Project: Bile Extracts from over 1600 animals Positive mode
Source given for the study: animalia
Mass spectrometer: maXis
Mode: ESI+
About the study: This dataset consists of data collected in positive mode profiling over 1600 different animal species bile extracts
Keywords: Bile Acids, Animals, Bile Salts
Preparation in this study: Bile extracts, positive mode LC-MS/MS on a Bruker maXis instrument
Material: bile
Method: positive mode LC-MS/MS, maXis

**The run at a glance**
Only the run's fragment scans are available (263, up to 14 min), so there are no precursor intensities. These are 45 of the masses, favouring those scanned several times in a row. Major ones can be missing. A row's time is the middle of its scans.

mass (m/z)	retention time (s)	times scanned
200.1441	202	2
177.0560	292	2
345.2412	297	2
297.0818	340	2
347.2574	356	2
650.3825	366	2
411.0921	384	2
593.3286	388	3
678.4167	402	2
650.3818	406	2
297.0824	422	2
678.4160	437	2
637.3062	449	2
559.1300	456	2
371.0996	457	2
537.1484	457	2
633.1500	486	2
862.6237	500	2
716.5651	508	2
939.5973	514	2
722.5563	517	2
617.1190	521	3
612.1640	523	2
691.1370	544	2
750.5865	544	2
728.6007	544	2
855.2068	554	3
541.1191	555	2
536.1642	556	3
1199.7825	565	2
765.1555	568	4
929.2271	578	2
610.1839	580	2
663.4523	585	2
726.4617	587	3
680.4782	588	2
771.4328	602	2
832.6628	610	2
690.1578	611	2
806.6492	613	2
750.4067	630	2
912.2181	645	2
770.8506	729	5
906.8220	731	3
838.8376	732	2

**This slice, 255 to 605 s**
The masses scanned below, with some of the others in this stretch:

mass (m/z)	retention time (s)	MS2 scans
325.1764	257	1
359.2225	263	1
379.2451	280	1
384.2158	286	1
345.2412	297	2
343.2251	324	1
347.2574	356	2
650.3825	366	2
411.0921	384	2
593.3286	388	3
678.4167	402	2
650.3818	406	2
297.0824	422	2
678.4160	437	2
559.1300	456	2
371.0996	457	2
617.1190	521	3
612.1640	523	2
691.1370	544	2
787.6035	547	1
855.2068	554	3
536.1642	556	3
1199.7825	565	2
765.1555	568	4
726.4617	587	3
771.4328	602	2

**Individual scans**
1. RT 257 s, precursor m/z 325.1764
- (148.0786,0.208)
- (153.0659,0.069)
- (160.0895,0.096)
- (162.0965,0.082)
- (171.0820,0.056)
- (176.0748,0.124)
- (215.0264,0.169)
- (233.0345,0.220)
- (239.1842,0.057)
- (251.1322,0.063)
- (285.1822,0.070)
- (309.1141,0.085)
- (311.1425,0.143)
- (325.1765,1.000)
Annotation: Unknown.

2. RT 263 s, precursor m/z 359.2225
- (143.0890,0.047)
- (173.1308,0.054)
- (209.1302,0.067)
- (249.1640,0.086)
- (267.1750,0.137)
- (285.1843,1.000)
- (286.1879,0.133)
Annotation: C22H31O4+; most likely C22H30O4 as [M+H]+. No structure assigned.
Assigned peaks: 173.1308 C13H17+; 209.1302 C16H17+; 249.1640 C19H21+; 267.1750 C19H23O+ loss of C3H8O3; 285.1843 C19H25O2+ loss of C3H6O2
Structure candidates for C22H30O4 [M+H]+, most likely first: 3,11-dioxoandrost-4-en-17-yl propionate, CCC(=O)OC1CCC2C3CCC4=CC(=O)CCC4(C)C3C(=O)CC12C: 0.34; CCC(=O)OC1CC2C3CCC(=O)C3(C)CCC2C2(C)CCC(=O)C=C12: 0.03; not listed: 0.63

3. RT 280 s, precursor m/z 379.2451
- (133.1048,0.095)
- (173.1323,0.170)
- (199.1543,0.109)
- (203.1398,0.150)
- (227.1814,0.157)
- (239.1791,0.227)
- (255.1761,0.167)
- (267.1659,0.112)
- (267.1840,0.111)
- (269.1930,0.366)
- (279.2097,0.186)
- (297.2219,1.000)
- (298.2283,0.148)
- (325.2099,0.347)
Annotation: Ion formula probably C22H35O5+. This ion alone may not settle the call.

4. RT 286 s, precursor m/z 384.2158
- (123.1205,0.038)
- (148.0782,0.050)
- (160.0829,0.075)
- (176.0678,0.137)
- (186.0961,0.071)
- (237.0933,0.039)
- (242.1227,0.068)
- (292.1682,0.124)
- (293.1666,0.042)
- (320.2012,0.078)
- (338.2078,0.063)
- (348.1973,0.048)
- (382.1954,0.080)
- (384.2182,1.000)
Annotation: Precursor loses 2 H2O to 348.1973, CH2O2 + H2O to 320.2012.

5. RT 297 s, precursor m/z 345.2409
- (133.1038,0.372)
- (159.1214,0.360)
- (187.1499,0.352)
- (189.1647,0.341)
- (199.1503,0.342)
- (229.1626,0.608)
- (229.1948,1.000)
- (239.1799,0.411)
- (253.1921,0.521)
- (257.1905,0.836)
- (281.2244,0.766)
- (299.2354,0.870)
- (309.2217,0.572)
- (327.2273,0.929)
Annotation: Ion formula probably C20H34NaO3+. This ion alone may not settle the call.
Assigned peaks: 189.1647 C14H21+; 229.1948 C17H25+; 239.1799 C18H23+; 257.1905 C18H25O+; 299.2354 C19H32NaO+ loss of CH2O2; 327.2273 C20H32NaO2+ loss of H2O

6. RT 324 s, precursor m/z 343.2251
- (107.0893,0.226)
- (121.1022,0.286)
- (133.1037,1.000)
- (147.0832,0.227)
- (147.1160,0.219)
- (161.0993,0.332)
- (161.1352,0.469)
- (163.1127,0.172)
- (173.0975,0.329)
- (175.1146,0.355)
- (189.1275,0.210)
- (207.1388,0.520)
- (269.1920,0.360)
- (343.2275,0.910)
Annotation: Small ions: 121.1022 C9H13+.

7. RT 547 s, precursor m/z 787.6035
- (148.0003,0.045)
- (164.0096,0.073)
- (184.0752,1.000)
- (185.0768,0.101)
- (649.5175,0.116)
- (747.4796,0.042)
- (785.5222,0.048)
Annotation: Ion formula probably C44H85NO8P+. Class: Glycerophospholipids. The selected precursor is its M+1 isotope peak.

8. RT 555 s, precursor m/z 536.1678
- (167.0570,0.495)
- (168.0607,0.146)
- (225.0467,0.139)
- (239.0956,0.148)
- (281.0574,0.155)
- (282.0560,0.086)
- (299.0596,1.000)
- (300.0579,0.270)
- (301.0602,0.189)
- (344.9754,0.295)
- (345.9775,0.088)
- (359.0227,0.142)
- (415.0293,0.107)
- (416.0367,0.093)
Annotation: Reads as siloxane background ion.

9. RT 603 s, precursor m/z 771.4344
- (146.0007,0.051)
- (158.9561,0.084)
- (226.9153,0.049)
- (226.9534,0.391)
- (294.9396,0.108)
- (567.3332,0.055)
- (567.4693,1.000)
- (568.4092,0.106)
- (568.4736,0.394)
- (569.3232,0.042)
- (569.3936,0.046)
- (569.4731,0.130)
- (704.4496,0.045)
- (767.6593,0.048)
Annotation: Ion formula probably C40H70KNaO8P+. This ion alone may not settle the call.
Assigned peaks: 294.9396 C9H5KO7P+

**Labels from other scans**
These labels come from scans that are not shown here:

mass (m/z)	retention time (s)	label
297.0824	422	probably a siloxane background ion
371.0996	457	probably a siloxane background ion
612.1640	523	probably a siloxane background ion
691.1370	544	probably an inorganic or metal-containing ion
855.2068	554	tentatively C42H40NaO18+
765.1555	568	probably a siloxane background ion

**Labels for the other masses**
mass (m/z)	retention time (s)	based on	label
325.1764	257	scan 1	no label
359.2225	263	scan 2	probably C22H30O4 [M+H]+
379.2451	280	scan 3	tentatively C22H35O5+
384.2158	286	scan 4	no label
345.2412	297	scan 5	tentatively C20H34NaO3+
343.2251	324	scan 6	no label
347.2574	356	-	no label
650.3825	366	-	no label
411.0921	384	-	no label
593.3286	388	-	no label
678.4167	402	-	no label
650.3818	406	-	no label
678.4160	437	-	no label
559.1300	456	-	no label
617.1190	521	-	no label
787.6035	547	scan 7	perhaps an isotope peak of C44H85NO8P+
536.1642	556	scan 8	probably a siloxane background ion
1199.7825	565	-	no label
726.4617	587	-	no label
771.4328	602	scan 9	tentatively C40H70KNaO8P+